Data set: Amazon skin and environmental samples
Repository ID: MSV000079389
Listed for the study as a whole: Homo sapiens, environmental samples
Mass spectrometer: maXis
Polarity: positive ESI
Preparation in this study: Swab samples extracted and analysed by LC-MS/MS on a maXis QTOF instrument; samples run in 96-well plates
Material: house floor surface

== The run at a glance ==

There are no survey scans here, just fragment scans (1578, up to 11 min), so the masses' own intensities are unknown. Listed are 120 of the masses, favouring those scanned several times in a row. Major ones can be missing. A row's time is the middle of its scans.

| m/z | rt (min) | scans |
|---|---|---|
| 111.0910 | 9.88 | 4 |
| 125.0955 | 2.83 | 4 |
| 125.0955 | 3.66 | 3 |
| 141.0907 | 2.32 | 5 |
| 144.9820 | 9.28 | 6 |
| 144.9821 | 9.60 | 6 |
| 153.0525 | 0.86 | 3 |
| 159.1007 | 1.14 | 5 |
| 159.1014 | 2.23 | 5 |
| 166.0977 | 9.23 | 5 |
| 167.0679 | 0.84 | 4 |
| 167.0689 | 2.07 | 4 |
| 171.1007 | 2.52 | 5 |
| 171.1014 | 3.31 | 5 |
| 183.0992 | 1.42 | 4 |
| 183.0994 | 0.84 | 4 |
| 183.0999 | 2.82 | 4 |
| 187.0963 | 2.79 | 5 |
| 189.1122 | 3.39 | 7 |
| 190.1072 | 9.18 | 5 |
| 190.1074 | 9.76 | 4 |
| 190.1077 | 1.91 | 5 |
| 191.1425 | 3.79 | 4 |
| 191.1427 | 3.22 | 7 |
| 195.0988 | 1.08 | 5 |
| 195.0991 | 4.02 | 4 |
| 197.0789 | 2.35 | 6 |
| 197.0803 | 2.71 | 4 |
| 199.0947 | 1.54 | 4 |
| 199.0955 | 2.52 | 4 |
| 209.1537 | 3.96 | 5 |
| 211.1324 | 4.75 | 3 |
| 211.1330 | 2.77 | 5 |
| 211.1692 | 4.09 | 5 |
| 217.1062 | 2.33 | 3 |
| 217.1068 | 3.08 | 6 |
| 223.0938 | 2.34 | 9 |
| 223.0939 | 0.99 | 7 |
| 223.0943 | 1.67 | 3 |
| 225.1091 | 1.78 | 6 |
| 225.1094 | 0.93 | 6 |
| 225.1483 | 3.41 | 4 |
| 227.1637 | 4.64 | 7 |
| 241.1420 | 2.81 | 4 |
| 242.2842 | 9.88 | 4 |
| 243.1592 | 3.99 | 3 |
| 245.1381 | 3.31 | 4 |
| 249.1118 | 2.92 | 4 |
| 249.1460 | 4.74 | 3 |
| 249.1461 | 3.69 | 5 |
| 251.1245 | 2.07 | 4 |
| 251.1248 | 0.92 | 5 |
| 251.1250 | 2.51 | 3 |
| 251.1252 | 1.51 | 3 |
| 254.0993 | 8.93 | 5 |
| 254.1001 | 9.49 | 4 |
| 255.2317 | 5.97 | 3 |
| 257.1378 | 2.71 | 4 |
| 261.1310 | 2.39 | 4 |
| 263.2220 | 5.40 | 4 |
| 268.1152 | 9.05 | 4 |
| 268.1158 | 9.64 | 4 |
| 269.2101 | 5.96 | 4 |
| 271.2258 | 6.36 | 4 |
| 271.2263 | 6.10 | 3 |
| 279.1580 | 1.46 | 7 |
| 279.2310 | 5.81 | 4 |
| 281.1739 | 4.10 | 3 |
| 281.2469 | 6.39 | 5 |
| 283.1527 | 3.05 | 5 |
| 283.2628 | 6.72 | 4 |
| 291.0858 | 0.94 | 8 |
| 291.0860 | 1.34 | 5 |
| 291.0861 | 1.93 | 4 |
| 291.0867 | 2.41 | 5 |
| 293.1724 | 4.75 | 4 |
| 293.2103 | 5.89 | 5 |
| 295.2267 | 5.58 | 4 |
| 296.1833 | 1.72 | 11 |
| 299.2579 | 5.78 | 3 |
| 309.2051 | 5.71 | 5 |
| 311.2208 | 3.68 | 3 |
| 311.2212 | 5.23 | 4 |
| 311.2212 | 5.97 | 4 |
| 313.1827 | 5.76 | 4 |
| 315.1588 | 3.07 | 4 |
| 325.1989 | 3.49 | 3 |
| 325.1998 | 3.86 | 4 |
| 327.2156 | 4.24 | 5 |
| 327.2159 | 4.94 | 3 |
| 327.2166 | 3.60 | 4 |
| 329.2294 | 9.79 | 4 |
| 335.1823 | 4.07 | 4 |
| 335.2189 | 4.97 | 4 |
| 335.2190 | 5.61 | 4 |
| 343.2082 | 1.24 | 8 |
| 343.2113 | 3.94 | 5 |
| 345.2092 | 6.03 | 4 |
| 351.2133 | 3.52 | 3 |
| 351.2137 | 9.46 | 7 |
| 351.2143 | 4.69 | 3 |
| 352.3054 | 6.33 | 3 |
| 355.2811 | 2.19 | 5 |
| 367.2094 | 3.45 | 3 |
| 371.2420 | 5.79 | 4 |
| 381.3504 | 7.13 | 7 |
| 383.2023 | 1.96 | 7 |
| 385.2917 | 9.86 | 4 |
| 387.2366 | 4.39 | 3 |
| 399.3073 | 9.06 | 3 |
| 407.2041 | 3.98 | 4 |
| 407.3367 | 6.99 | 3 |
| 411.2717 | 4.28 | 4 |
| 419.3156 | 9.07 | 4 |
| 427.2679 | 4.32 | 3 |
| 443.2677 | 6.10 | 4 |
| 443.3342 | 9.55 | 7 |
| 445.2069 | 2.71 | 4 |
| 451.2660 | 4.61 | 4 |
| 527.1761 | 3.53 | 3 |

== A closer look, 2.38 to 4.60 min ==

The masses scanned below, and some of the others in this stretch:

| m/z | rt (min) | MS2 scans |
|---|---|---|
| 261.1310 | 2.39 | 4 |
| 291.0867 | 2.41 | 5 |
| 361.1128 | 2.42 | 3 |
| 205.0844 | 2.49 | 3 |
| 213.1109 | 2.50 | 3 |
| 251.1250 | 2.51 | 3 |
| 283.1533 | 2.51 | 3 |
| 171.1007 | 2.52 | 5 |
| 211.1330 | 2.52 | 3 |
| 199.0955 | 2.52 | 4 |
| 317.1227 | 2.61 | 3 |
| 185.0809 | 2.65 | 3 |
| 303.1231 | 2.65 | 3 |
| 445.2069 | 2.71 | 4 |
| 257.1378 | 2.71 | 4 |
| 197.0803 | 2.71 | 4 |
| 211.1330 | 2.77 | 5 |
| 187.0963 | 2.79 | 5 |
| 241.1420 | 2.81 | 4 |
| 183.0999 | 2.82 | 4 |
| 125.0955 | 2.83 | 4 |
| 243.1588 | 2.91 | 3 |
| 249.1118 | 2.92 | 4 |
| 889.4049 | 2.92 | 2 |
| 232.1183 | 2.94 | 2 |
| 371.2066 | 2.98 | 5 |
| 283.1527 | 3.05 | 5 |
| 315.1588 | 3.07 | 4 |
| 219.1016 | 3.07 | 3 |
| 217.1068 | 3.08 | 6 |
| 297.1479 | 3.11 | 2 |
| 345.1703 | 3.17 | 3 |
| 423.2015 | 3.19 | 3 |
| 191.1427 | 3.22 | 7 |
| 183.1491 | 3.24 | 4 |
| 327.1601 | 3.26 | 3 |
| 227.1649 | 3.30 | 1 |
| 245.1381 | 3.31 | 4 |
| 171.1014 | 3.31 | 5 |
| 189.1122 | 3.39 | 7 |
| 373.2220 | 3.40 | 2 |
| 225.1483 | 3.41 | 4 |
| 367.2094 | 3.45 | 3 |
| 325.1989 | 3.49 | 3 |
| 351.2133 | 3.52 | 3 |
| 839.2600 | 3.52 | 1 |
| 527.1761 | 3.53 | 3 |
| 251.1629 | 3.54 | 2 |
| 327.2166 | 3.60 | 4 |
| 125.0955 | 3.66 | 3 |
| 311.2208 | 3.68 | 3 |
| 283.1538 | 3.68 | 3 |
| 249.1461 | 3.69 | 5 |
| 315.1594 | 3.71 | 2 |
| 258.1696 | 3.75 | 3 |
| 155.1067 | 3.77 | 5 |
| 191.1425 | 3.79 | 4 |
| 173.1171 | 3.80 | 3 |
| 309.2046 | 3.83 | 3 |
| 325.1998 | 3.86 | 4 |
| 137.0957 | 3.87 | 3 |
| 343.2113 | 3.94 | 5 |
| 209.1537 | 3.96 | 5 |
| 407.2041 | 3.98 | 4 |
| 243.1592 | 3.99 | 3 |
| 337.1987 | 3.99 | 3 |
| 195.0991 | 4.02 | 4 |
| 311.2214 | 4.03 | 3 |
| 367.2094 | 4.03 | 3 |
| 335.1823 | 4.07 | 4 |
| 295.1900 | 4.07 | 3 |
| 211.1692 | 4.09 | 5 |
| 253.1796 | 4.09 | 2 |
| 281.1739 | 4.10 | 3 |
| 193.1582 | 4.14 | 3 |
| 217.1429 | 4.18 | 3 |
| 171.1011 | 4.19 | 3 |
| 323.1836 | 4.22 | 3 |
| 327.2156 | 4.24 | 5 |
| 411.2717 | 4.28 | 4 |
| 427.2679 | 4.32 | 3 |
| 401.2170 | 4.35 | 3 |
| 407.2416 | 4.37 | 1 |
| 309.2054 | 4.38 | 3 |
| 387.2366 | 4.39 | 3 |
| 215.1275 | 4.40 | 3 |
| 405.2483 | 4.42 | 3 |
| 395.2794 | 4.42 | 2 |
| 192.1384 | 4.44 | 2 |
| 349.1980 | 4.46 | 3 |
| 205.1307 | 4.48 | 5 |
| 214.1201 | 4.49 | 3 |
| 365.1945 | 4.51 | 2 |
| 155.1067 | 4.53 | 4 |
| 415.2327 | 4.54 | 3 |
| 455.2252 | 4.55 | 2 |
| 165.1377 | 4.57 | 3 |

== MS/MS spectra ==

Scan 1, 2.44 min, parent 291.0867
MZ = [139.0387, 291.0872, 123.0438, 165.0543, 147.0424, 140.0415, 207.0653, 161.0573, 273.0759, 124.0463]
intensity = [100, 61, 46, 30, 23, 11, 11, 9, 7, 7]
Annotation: [M+H]+ of C15H14O6. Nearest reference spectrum epicatechin, Oc1cc(O)c2c(c1)OC(c1ccc(O)c(O)c1)C(O)C2; the fit is partial, so an isomer is as likely. The isomer 3`,4,4`,5,7-Pentahydroxyflavan (Oc1cc(O)c2c(c1)OC(c1ccc(O)c(O)c1)CC2O) fits about as well.
Annotated peaks:
  m/z 123.0438 C7H7O2+ (C8H8O4 lost)
  m/z 139.0387 C7H7O3+ (C8H8O3 lost)
  m/z 165.0543 C9H9O3+ (C6H6O3 lost)
  m/z 207.0653 C11H11O4+ (C4H4O2 lost)
  m/z 273.0759 C15H13O5+ (H2O lost)
  m/z 291.0872 C15H15O6+ (precursor)

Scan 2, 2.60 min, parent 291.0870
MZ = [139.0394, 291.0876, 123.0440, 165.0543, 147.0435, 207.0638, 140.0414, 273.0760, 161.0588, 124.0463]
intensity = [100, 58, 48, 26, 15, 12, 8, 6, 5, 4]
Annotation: Level 2: epicatechin | C15H14O6 | [M+H]+ | Oc1cc(O)c2c(c1)OC(c1ccc(O)c(O)c1)C(O)C2 Ambiguous: 3`,4,4`,5,7-Pentahydroxyflavan (Oc1cc(O)c2c(c1)OC(c1ccc(O)c(O)c1)CC2O) fits too.
Annotated peaks:
  m/z 123.0440 C7H7O2+ (C8H8O4 lost)
  m/z 139.0394 C7H7O3+ (C8H8O3 lost)
  m/z 147.0435 C9H7O2+ (C6H8O4 lost)
  m/z 161.0588 C10H9O2+ (C5H6O4 lost)
  m/z 165.0543 C9H9O3+ (C6H6O3 lost)
  m/z 207.0638 C11H11O4+ (C4H4O2 lost)
  m/z 273.0760 C15H13O5+ (H2O lost)
  m/z 291.0876 C15H15O6+ (precursor)

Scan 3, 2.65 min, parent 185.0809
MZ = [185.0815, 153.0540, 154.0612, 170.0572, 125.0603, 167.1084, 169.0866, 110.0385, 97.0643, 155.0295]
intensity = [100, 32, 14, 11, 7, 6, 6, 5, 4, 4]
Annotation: Ion formula C9H13O4+; adduct and structure open. May be an in-source fragment.
Annotated peaks:
  m/z 97.0643 C6H9O+ (C3H4O3 lost)
  m/z 125.0603 C7H9O2+ (C2H4O2 lost)
  m/z 153.0540 C8H9O3+ (CH4O lost)
  m/z 170.0572 C8H10O4+•
  m/z 185.0815 C9H13O4+ (precursor)

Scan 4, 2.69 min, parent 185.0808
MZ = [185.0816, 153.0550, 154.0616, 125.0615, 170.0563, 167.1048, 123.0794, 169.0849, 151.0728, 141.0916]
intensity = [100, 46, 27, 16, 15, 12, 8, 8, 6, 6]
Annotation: Ion formula C9H13O4+; adduct and structure open. May be an in-source fragment.
Annotated peaks:
  m/z 141.0916 C8H13O2+ (CO2 lost)
  m/z 153.0550 C8H9O3+ (CH4O lost)
  m/z 154.0616 C8H10O3+•
  m/z 170.0563 C8H10O4+•
  m/z 185.0816 C9H13O4+ (precursor)

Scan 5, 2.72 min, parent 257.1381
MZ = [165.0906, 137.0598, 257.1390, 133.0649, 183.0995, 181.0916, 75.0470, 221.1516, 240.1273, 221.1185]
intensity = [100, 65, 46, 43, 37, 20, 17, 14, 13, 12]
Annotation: Ion formula C13H21O5+; adduct and structure open.
Annotated peaks:
  m/z 133.0649 C9H9O+
  m/z 137.0598 C8H9O2+ (C5H12O3 lost)
  m/z 165.0906 C10H13O2+ (C3H8O3 lost)
  m/z 221.1185 C13H17O3+ (2 H2O lost)
  m/z 257.1390 C13H21O5+ (precursor)

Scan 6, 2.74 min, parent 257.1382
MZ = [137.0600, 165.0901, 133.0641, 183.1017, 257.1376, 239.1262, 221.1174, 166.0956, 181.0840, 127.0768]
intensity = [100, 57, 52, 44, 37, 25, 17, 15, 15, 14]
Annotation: C13H21O5+; most likely C13H20O5 as [M+H]+. No structure assigned.
Annotated peaks:
  m/z 133.0641 C9H9O+
  m/z 137.0600 C8H9O2+ (C5H12O3 lost)
  m/z 165.0901 C10H13O2+ (C3H8O3 lost)
  m/z 183.1017 C10H15O3+ (C3H6O2 lost)
  m/z 221.1174 C13H17O3+ (2 H2O lost)
  m/z 257.1376 C13H21O5+ (precursor)
Possible structures for C13H20O5 [M+H]+ (probability):
  0.17 2-[4-(3-Hydroxypropyl)-2-methoxyphenoxy]-1,3-propanediol, COc1cc(CCCO)ccc1OC(CO)CO
  0.83 none of these

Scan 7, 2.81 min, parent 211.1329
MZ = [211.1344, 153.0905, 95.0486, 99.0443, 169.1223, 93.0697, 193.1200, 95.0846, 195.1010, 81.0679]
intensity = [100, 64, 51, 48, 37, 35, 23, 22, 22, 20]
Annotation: Ion formula C12H19O3+; adduct and structure open. May be an in-source fragment.
Annotated peaks:
  m/z 93.0697 C7H9+ (C5H10O3 lost)
  m/z 95.0486 C6H7O+ (C6H12O2 lost)
  m/z 95.0846 C7H11+ (C5H8O3 lost)
  m/z 99.0443 C5H7O2+ (C7H12O lost)
  m/z 153.0905 C9H13O2+ (C3H6O lost)
  m/z 169.1223 C10H17O2+ (C2H2O lost)
  m/z 195.1010 C11H15O3+ (CH4 lost)
  m/z 211.1344 C12H19O3+ (precursor)

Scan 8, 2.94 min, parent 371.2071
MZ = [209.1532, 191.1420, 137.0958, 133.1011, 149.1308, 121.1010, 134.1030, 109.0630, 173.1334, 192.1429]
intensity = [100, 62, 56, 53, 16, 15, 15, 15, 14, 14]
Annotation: Ion formula C19H31O7+; adduct and structure open.
Annotated peaks:
  m/z 121.1010 C9H13+
  m/z 133.1011 C10H13+
  m/z 137.0958 C9H13O+
  m/z 173.1334 C13H17+ (C6H14O7 lost)
  m/z 191.1420 C13H19O+ (C6H12O6 lost)
  m/z 209.1532 C13H21O2+ (C6H10O5 lost)

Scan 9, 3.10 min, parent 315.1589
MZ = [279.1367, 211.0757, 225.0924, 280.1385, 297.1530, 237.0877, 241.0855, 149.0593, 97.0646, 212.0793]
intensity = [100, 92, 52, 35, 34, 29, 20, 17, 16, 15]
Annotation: C19H23O4+; most likely C19H22O4 as [M+H]+. No structure assigned.
Annotated peaks:
  m/z 97.0646 C6H9O+
  m/z 149.0593 C9H9O2+ (C10H14O2 lost)
  m/z 211.0757 C14H11O2+ (C5H12O2 lost)
  m/z 225.0924 C15H13O2+ (C4H10O2 lost)
  m/z 241.0855 C15H13O3+ (C4H10O lost)
  m/z 279.1367 C19H19O2+ (2 H2O lost)
Possible structures for C19H22O4 [M+H]+ (probability):
  0.31 Oc1ccc2cc1Oc1ccc(cc1)CCC(O)CC(O)CC2
  0.04 Oc1ccc2cc1Oc1ccc(cc1)CCCCC(O)C(O)C2 (in silico)
  0.04 Oc1ccc2cc1Oc1ccc(cc1)C(O)CCCC(O)CC2
  0.03 Oc1ccc2cc1Oc1ccc(cc1)C(O)CC(O)CCCC2
  0.58 none of these

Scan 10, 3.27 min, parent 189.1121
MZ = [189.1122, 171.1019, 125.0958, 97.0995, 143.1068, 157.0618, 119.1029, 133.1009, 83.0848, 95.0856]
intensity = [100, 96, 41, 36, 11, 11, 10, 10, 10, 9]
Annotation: Ion formula C9H17O4+; adduct and structure open.
Annotated peaks:
  m/z 83.0848 C6H11+ (C3H6O4 lost)
  m/z 95.0856 C7H11+ (C2H6O4 lost)
  m/z 125.0958 C8H13O+ (CH2O2 + H2O lost)
  m/z 143.1068 C8H15O2+ (CH2O2 lost)
  m/z 171.1019 C9H15O3+ (H2O lost)
  m/z 189.1122 C9H17O4+ (precursor)

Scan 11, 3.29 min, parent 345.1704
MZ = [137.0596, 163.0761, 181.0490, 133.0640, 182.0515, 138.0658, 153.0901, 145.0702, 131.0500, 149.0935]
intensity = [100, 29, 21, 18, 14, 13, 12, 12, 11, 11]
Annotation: Ion formula C20H25O5+; adduct and structure open.
Annotated peaks:
  m/z 131.0500 C9H7O+
  m/z 133.0640 C9H9O+
  m/z 137.0596 C8H9O2+
  m/z 153.0901 C9H13O2+ (C11H12O3 lost)
  m/z 163.0761 C10H11O2+ (C10H14O3 lost)
  m/z 181.0490 C9H9O4+ (C11H16O lost)
Possible structures (probability):
  0.19 Secoisolariciresinol, COc1cc(CC(CO)C(CO)Cc2ccc(O)c(OC)c2)ccc1O as [M+H-H2O]+
  0.08 3,4-Divanillyltetrahydrofuran, COc1cc(CC2COCC2Cc2ccc(O)c(OC)c2)ccc1O as [M+H]+
  0.73 none of these

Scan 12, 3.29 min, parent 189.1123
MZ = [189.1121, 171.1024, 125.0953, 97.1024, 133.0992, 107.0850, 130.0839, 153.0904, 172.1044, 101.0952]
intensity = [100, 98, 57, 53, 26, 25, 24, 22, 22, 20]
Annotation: Ion formula C9H17O4+; adduct and structure open.
Annotated peaks:
  m/z 101.0952 C6H13O+ (C3H4O3 lost)
  m/z 107.0850 C8H11+
  m/z 125.0953 C8H13O+ (CH2O2 + H2O lost)
  m/z 153.0904 C9H13O2+ (2 H2O lost)
  m/z 171.1024 C9H15O3+ (H2O lost)
  m/z 189.1121 C9H17O4+ (precursor)
Possible structures for C9H16O4 [M+H]+ (probability):
  0.24 Azelaic acid, O=C(O)CCCCCCCC(=O)O
  0.76 none of these

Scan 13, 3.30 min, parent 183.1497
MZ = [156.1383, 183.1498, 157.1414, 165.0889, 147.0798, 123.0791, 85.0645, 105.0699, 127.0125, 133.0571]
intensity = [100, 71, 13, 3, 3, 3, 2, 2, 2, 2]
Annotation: Ion formula C10H19N2O+; adduct and structure open.
Annotated peaks:
  m/z 156.1383 C9H18NO+ (HCN lost)
  m/z 183.1498 C10H19N2O+ (precursor)

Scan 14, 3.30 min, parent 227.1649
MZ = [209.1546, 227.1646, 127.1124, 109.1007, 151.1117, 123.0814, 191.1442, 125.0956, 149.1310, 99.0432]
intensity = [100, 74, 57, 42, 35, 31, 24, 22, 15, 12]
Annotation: Ion formula C13H23O3+; adduct and structure open.
Annotated peaks:
  m/z 99.0432 C5H7O2+ (C8H16O lost)
  m/z 109.1007 C8H13+ (C5H10O3 lost)
  m/z 123.0814 C8H11O+ (C5H12O2 lost)
  m/z 125.0956 C8H13O+ (C5H10O2 lost)
  m/z 127.1124 C8H15O+ (C5H8O2 lost)
  m/z 151.1117 C10H15O+ (C3H8O2 lost)
  m/z 191.1442 C13H19O+ (2 H2O lost)
  m/z 209.1546 C13H21O2+ (H2O lost)
  m/z 227.1646 C13H23O3+ (precursor)

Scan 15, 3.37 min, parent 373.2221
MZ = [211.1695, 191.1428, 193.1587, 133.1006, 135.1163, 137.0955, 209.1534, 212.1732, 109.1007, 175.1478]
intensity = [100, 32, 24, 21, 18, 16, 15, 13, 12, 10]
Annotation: Ion formula C19H33O7+; adduct and structure open.
Annotated peaks:
  m/z 109.1007 C8H13+
  m/z 133.1006 C10H13+
  m/z 135.1163 C10H15+
  m/z 137.0955 C9H13O+
  m/z 175.1478 C13H19+ (C6H14O7 lost)
  m/z 191.1428 C13H19O+ (C6H14O6 lost)
  m/z 193.1587 C13H21O+ (C6H12O6 lost)
  m/z 209.1534 C13H21O2+ (C6H12O5 lost)
  m/z 211.1695 C13H23O2+ (C6H10O5 lost)

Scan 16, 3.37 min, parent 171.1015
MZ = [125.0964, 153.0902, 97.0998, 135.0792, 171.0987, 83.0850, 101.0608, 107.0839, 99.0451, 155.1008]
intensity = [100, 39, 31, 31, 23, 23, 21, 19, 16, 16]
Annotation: Ion formula C9H15O3+; adduct and structure open.
Annotated peaks:
  m/z 83.0850 C6H11+ (C3H4O3 lost)
  m/z 99.0451 C5H7O2+ (C4H8O lost)
  m/z 101.0608 C5H9O2+ (C4H6O lost)
  m/z 125.0964 C8H13O+ (CH2O2 lost)
  m/z 153.0902 C9H13O2+ (H2O lost)
Possible structures (probability):
  0.06 Azelaic acid, O=C(O)CCCCCCCC(=O)O as [M+H-H2O]+
  0.04 5-ethylidene-4-(2-hydroxyethyl)oxan-2-one, CC=C1COC(=O)CC1CCO as [M+H]+
  0.03 3-butylidene-4-hydroxy-5-methyloxolan-2-one, CCCC=C1C(=O)OC(C)C1O as [M+H]+
  0.87 none of these

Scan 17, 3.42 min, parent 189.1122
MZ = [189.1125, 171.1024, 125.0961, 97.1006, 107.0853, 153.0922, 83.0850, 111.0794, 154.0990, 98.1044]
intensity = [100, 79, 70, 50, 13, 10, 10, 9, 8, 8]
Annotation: C9H16O4, [M+H]+: Azelaic acid or an isomer (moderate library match). OC(=O)CCCCCCCC(=O)O In shorthand, FA 9:1;O2.
Annotated peaks:
  m/z 83.0850 C6H11+ (C3H6O4 lost)
  m/z 97.1006 C7H13+ (C2H4O4 lost)
  m/z 107.0853 C8H11+
  m/z 125.0961 C8H13O+ (CH2O2 + H2O lost)
  m/z 171.1024 C9H15O3+ (H2O lost)
  m/z 189.1125 C9H17O4+ (precursor)

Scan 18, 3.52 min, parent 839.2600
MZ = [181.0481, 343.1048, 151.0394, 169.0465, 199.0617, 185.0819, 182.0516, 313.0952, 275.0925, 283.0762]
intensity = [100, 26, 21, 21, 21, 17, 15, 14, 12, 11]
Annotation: C38H47O21+; most likely C38H46O21 as [M+H]+. No structure assigned.

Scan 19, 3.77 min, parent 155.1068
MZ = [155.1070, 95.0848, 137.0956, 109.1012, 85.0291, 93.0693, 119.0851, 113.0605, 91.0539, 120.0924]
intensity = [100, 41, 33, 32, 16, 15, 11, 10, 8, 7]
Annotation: Ion formula C9H15O2+; adduct and structure open. Class: Lactones.
Annotated peaks:
  m/z 85.0291 C4H5O2+ (C5H10 lost)
  m/z 91.0539 C7H7+
  m/z 93.0693 C7H9+ (C2H6O2 lost)
  m/z 95.0848 C7H11+ (C2H4O2 lost)
  m/z 109.1012 C8H13+ (CH2O2 lost)
  m/z 113.0605 C6H9O2+ (C3H6 lost)
  m/z 119.0851 C9H11+ (2 H2O lost)
  m/z 120.0924 C9H12+•
  m/z 137.0956 C9H13O+ (H2O lost)
  m/z 155.1070 C9H15O2+ (precursor)

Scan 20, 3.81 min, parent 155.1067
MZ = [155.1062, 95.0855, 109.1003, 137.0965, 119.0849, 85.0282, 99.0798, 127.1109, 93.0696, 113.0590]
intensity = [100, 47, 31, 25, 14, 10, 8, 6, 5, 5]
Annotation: Ion formula C9H15O2+; adduct and structure open.
Annotated peaks:
  m/z 85.0282 C4H5O2+ (C5H10 lost)
  m/z 93.0696 C7H9+ (C2H6O2 lost)
  m/z 95.0855 C7H11+ (C2H4O2 lost)
  m/z 99.0798 C6H11O+ (C3H4O lost)
  m/z 109.1003 C8H13+ (CH2O2 lost)
  m/z 113.0590 C6H9O2+ (C3H6 lost)
  m/z 119.0849 C9H11+ (2 H2O lost)
  m/z 127.1109 C8H15O+ (CO lost)
  m/z 137.0965 C9H13O+ (H2O lost)
  m/z 155.1062 C9H15O2+ (precursor)

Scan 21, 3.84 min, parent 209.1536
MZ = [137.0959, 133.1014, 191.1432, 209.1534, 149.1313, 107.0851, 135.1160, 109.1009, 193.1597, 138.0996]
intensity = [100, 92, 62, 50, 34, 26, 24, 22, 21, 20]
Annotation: Ion formula C13H21O2+; adduct and structure open.
Annotated peaks:
  m/z 107.0851 C8H11+ (C5H10O2 lost)
  m/z 109.1009 C8H13+ (C5H8O2 lost)
  m/z 133.1014 C10H13+ (C3H8O2 lost)
  m/z 135.1160 C10H15+ (C3H6O2 lost)
  m/z 137.0959 C9H13O+ (C4H8O lost)
  m/z 191.1432 C13H19O+ (H2O lost)
  m/z 209.1534 C13H21O2+ (precursor)

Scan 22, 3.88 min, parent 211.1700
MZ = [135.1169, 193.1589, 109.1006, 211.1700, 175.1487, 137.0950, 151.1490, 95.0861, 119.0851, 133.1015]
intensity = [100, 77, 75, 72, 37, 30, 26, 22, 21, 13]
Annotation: Ion formula C13H23O2+; adduct and structure open.
Annotated peaks:
  m/z 95.0861 C7H11+ (C6H12O2 lost)
  m/z 109.1006 C8H13+ (C5H10O2 lost)
  m/z 133.1015 C10H13+
  m/z 135.1169 C10H15+ (C3H8O2 lost)
  m/z 151.1490 C11H19+ (C2H4O2 lost)
  m/z 175.1487 C13H19+ (2 H2O lost)
  m/z 193.1589 C13H21O+ (H2O lost)
  m/z 211.1700 C13H23O2+ (precursor)

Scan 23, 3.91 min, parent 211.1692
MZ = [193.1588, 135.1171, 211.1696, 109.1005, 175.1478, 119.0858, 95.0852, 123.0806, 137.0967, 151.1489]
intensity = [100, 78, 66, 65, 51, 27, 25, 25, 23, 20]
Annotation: Ion formula C13H23O2+; adduct and structure open.
Annotated peaks:
  m/z 95.0852 C7H11+ (C6H12O2 lost)
  m/z 109.1005 C8H13+ (C5H10O2 lost)
  m/z 123.0806 C8H11O+ (C5H12O lost)
  m/z 135.1171 C10H15+ (C3H8O2 lost)
  m/z 137.0967 C9H13O+ (C4H10O lost)
  m/z 151.1489 C11H19+ (C2H4O2 lost)
  m/z 175.1478 C13H19+ (2 H2O lost)
  m/z 193.1588 C13H21O+ (H2O lost)
  m/z 211.1696 C13H23O2+ (precursor)

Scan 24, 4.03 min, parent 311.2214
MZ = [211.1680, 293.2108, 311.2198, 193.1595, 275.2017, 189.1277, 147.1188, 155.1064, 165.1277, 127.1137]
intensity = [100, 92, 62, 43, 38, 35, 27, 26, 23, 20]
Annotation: Ion formula C18H31O4+; adduct and structure open.
Annotated peaks:
  m/z 155.1064 C9H15O2+ (C9H16O2 lost)
  m/z 165.1277 C11H17O+ (C7H14O3 lost)
  m/z 193.1595 C13H21O+ (C5H10O3 lost)
  m/z 211.1680 C13H23O2+ (C5H8O2 lost)
  m/z 275.2017 C18H27O2+ (2 H2O lost)
  m/z 293.2108 C18H29O3+ (H2O lost)
  m/z 311.2198 C18H31O4+ (precursor)

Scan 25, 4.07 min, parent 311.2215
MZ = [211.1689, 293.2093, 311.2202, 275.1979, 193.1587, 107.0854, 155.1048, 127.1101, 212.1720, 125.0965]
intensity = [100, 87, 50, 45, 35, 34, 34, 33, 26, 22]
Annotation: Ion formula C18H31O4+; adduct and structure open.
Annotated peaks:
  m/z 107.0854 C8H11+
  m/z 125.0965 C8H13O+ (C10H18O3 lost)
  m/z 193.1587 C13H21O+ (C5H10O3 lost)
  m/z 211.1689 C13H23O2+ (C5H8O2 lost)
  m/z 293.2093 C18H29O3+ (H2O lost)
  m/z 311.2202 C18H31O4+ (precursor)

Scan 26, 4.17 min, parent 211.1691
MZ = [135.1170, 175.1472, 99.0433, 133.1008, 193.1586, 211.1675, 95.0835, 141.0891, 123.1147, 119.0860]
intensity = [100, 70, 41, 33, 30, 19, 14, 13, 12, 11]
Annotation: C13H23O2+; most likely C13H22O2 as [M+H]+. No structure assigned.
Annotated peaks:
  m/z 99.0433 C5H7O2+ (C8H16 lost)
  m/z 133.1008 C10H13+
  m/z 135.1170 C10H15+ (C3H8O2 lost)
  m/z 175.1472 C13H19+ (2 H2O lost)
  m/z 193.1586 C13H21O+ (H2O lost)
  m/z 211.1675 C13H23O2+ (precursor)

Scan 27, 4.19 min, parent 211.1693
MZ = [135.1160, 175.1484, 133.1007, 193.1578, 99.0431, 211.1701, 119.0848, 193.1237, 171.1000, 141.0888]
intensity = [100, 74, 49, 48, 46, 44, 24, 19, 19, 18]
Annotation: Ion formula C13H23O2+; adduct and structure open.
Annotated peaks:
  m/z 99.0431 C5H7O2+ (C8H16 lost)
  m/z 133.1007 C10H13+
  m/z 135.1160 C10H15+ (C3H8O2 lost)
  m/z 175.1484 C13H19+ (2 H2O lost)
  m/z 193.1578 C13H21O+ (H2O lost)
  m/z 211.1701 C13H23O2+ (precursor)

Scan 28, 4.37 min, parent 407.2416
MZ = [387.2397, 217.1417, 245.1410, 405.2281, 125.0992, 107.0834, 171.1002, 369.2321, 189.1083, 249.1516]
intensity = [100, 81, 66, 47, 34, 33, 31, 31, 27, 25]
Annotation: Unknown.

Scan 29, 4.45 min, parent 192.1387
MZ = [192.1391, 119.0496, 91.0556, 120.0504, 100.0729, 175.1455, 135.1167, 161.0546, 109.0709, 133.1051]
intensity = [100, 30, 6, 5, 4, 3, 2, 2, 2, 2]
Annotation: Ion formula C12H18NO+; adduct and structure open. Class: Benzene and substituted derivatives.
Annotated peaks:
  m/z 119.0496 C8H7O+ (C4H11N lost)
  m/z 135.1167 C10H15+ (C2H3NO lost)
  m/z 192.1391 C12H18NO+ (precursor)

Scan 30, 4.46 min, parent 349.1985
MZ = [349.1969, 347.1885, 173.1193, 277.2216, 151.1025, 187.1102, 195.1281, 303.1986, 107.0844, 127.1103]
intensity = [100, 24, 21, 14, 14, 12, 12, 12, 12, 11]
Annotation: Best ion formula, uncertain: C18H30NaO5+. This ion alone may not settle the call.

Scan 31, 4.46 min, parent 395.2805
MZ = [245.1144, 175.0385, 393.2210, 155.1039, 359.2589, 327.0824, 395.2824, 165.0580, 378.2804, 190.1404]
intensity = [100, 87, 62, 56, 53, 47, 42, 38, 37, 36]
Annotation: Best ion formula, uncertain: C23H39O5+. This scan alone may not settle the call. Some main peaks are unassigned, so the spectrum may be mixed.

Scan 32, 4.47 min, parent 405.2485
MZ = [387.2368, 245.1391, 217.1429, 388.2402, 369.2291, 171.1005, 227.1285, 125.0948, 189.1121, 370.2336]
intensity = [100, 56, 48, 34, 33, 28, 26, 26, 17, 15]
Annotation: Best ion formula, uncertain: C20H37O8+.
Annotated peaks:
  m/z 171.1005 C9H15O3+
  m/z 189.1121 C9H17O4+
  m/z 217.1429 C11H21O4+ (C9H16O4 lost)
  m/z 227.1285 C12H19O4+ (C8H18O4 lost)
  m/z 245.1391 C12H21O5+ (C8H16O3 lost)
  m/z 369.2291 C20H33O6+ (2 H2O lost)
  m/z 387.2368 C20H35O7+ (H2O lost)

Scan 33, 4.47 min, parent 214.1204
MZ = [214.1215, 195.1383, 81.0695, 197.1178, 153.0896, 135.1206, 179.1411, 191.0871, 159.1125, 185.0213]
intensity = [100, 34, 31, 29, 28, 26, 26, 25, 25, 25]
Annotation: Ion formula C12H17NNaO+; adduct and structure open. This ion alone may not settle the call. Some main peaks are unassigned, so the spectrum may be mixed.

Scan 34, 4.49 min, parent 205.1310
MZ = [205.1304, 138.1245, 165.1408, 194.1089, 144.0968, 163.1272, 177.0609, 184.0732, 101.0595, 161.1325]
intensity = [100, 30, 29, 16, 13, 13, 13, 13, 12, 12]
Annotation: Unknown.

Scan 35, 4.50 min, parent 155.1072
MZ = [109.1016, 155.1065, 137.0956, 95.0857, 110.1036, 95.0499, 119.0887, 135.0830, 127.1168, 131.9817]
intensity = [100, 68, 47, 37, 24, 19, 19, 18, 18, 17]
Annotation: C9H15O2+; most likely C9H14O2 as [M+H]+. No structure assigned.

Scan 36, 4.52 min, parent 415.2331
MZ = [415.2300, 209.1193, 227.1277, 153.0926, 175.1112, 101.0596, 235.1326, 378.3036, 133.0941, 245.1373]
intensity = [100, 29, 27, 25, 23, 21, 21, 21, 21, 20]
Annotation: Best ion formula, uncertain: C21H35O8+. This ion alone may not settle the call.

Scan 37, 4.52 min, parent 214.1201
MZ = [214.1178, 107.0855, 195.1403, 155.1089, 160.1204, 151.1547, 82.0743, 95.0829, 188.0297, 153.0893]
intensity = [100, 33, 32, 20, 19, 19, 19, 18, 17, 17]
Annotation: Small ions: 107.0855 C8H11+.

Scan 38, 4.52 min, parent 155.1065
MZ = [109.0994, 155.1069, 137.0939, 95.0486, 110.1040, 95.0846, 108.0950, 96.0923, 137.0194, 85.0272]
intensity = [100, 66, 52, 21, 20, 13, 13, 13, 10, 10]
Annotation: Ion formula C9H15O2+; adduct and structure open. This scan alone may not settle the call.

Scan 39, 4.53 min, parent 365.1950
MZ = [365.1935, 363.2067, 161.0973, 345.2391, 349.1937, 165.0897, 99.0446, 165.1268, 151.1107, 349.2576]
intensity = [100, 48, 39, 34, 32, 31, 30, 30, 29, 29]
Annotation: Best ion formula, uncertain: C18H30NaO6+. This ion alone may not settle the call.

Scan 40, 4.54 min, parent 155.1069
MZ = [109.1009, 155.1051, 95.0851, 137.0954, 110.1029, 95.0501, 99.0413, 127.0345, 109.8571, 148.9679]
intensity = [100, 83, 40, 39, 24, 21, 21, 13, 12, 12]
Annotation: Losses from the precursor: H2O to 137.0954, CH2O2 to 109.1009, C2H4O2 to 95.0851. Small ions: 109.1009 C8H13+, 95.0851 C7H11+, 95.0501 C6H7O+.

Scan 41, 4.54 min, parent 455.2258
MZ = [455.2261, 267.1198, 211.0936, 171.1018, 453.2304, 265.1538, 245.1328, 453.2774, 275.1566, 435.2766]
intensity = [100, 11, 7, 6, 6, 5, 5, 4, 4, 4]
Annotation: Best ion formula, uncertain: C21H36NaO9+.

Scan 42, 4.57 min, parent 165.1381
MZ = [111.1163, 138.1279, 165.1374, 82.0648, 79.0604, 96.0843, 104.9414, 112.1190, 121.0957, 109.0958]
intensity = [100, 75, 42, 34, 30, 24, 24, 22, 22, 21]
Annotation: Best ion formula, uncertain: C10H17N2+. This scan alone may not settle the call.

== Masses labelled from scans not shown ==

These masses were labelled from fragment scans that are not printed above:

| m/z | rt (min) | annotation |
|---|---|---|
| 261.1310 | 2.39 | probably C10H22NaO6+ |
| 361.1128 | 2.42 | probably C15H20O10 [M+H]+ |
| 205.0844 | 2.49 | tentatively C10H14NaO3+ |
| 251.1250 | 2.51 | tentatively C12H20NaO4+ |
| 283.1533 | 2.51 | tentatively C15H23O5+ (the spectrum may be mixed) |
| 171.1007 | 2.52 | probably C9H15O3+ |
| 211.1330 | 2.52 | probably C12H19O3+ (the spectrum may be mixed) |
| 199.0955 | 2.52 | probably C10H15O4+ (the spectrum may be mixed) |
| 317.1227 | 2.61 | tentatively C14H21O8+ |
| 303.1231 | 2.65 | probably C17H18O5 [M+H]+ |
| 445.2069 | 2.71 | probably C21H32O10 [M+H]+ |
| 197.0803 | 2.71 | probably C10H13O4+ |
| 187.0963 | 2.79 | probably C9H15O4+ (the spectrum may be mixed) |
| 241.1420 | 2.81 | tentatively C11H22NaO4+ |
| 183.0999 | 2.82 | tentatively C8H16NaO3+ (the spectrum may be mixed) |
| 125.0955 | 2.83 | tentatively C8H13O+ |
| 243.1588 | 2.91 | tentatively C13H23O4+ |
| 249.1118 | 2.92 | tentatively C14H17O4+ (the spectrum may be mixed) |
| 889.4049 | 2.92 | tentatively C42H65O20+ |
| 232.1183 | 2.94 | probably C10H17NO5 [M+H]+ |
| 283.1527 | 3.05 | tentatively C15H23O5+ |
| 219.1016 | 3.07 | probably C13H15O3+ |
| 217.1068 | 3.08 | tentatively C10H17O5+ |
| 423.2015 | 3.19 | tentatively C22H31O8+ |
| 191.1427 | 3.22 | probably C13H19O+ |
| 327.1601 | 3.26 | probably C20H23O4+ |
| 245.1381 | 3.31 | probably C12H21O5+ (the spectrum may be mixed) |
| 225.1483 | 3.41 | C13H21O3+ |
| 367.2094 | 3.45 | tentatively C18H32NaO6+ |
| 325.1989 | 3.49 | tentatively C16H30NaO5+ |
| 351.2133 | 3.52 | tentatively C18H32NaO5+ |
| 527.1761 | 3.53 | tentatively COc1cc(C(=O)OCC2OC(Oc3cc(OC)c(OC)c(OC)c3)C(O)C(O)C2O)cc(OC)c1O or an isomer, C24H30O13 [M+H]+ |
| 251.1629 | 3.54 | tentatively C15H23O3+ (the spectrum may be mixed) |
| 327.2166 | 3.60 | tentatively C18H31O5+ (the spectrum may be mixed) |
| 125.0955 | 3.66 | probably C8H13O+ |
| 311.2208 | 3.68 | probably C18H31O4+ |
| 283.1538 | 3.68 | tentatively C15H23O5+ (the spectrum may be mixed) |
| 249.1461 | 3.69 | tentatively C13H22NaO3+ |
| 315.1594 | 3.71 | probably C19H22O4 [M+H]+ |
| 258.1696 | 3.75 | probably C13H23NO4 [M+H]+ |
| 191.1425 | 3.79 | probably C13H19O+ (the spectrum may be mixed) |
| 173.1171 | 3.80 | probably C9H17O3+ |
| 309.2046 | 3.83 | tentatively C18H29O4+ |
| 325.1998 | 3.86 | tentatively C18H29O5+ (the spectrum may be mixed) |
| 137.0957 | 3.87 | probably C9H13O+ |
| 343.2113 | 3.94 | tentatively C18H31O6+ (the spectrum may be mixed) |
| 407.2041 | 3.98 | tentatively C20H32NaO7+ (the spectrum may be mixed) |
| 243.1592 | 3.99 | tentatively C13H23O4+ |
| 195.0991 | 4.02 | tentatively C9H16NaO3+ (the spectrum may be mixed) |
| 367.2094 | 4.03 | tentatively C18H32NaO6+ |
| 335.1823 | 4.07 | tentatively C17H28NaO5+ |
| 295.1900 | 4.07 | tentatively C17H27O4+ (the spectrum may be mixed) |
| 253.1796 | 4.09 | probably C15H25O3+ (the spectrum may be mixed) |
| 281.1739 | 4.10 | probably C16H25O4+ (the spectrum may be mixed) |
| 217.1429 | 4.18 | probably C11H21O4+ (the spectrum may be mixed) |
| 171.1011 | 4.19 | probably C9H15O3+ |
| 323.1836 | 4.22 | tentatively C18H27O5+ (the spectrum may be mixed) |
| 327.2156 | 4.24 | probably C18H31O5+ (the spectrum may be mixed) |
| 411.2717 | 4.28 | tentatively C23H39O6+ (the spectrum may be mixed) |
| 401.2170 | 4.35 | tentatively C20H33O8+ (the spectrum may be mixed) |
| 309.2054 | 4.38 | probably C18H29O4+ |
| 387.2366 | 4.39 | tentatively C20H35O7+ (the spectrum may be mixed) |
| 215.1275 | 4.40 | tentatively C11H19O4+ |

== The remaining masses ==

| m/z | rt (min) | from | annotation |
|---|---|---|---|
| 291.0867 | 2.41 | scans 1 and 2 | putatively epicatechin or an isomer, C15H14O6 [M+H]+ |
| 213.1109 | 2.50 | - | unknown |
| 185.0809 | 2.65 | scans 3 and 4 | C9H13O4+ |
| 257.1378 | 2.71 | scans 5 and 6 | probably C13H20O5 [M+H]+ |
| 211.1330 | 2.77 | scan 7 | C12H19O3+ |
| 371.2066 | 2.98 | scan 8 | C19H31O7+ |
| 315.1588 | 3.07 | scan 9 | probably C19H22O4 [M+H]+ |
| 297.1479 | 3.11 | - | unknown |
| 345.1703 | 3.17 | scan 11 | C20H25O5+ |
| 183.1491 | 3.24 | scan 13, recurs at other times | C10H19N2O+ (perhaps background, or a peak's tail) |
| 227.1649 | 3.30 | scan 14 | C13H23O3+ |
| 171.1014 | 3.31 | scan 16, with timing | probably [M+H-H2O]+ of the molecule that gives 189.1122 (tentatively Azelaic acid or an isomer) |
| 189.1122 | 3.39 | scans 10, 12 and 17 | tentatively Azelaic acid or an isomer, C9H16O4 [M+H]+ |
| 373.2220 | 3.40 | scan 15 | C19H33O7+ |
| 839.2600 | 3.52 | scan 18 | probably C38H46O21 [M+H]+ |
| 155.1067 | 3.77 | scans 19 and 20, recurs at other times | C9H15O2+ (perhaps background, or a peak's tail) |
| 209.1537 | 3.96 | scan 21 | C13H21O2+ |
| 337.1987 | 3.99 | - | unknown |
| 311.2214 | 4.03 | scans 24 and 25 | C18H31O4+ |
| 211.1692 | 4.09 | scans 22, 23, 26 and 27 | probably C13H22O2 [M+H]+ |
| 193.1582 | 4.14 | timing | probably [M+H-H2O]+ of the molecule that gives 211.1692 (C13H22O2) |
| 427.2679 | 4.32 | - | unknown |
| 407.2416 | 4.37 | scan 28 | unknown |
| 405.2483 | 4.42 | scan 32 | tentatively C20H37O8+ |
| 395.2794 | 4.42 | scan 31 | tentatively C23H39O5+ (the spectrum may be mixed) |
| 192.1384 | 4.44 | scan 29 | C12H18NO+ |
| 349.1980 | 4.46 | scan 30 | tentatively C18H30NaO5+ |
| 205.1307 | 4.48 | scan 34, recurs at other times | unknown (perhaps background, or a peak's tail) |
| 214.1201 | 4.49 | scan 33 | probably C12H17NNaO+ (the spectrum may be mixed) |
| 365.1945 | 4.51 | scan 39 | tentatively C18H30NaO6+ |
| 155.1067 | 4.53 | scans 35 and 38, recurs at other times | probably C9H14O2 [M+H]+ (perhaps background, or a peak's tail) |
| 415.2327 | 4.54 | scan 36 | tentatively C21H35O8+ |
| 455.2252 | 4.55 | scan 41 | tentatively C21H36NaO9+ |
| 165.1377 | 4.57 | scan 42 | tentatively C10H17N2+ |

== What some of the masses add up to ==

- At 3.39 min, 2 masses probably come from one molecule, tentatively Azelaic acid or an isomer (C9H16O4): 189.1122 [M+H]+ and 171.1014 [M+H-H2O]+.
- At 4.09 min, 2 masses probably come from one molecule, C13H22O2: 211.1692 [M+H]+ and 193.1582 [M+H-H2O]+.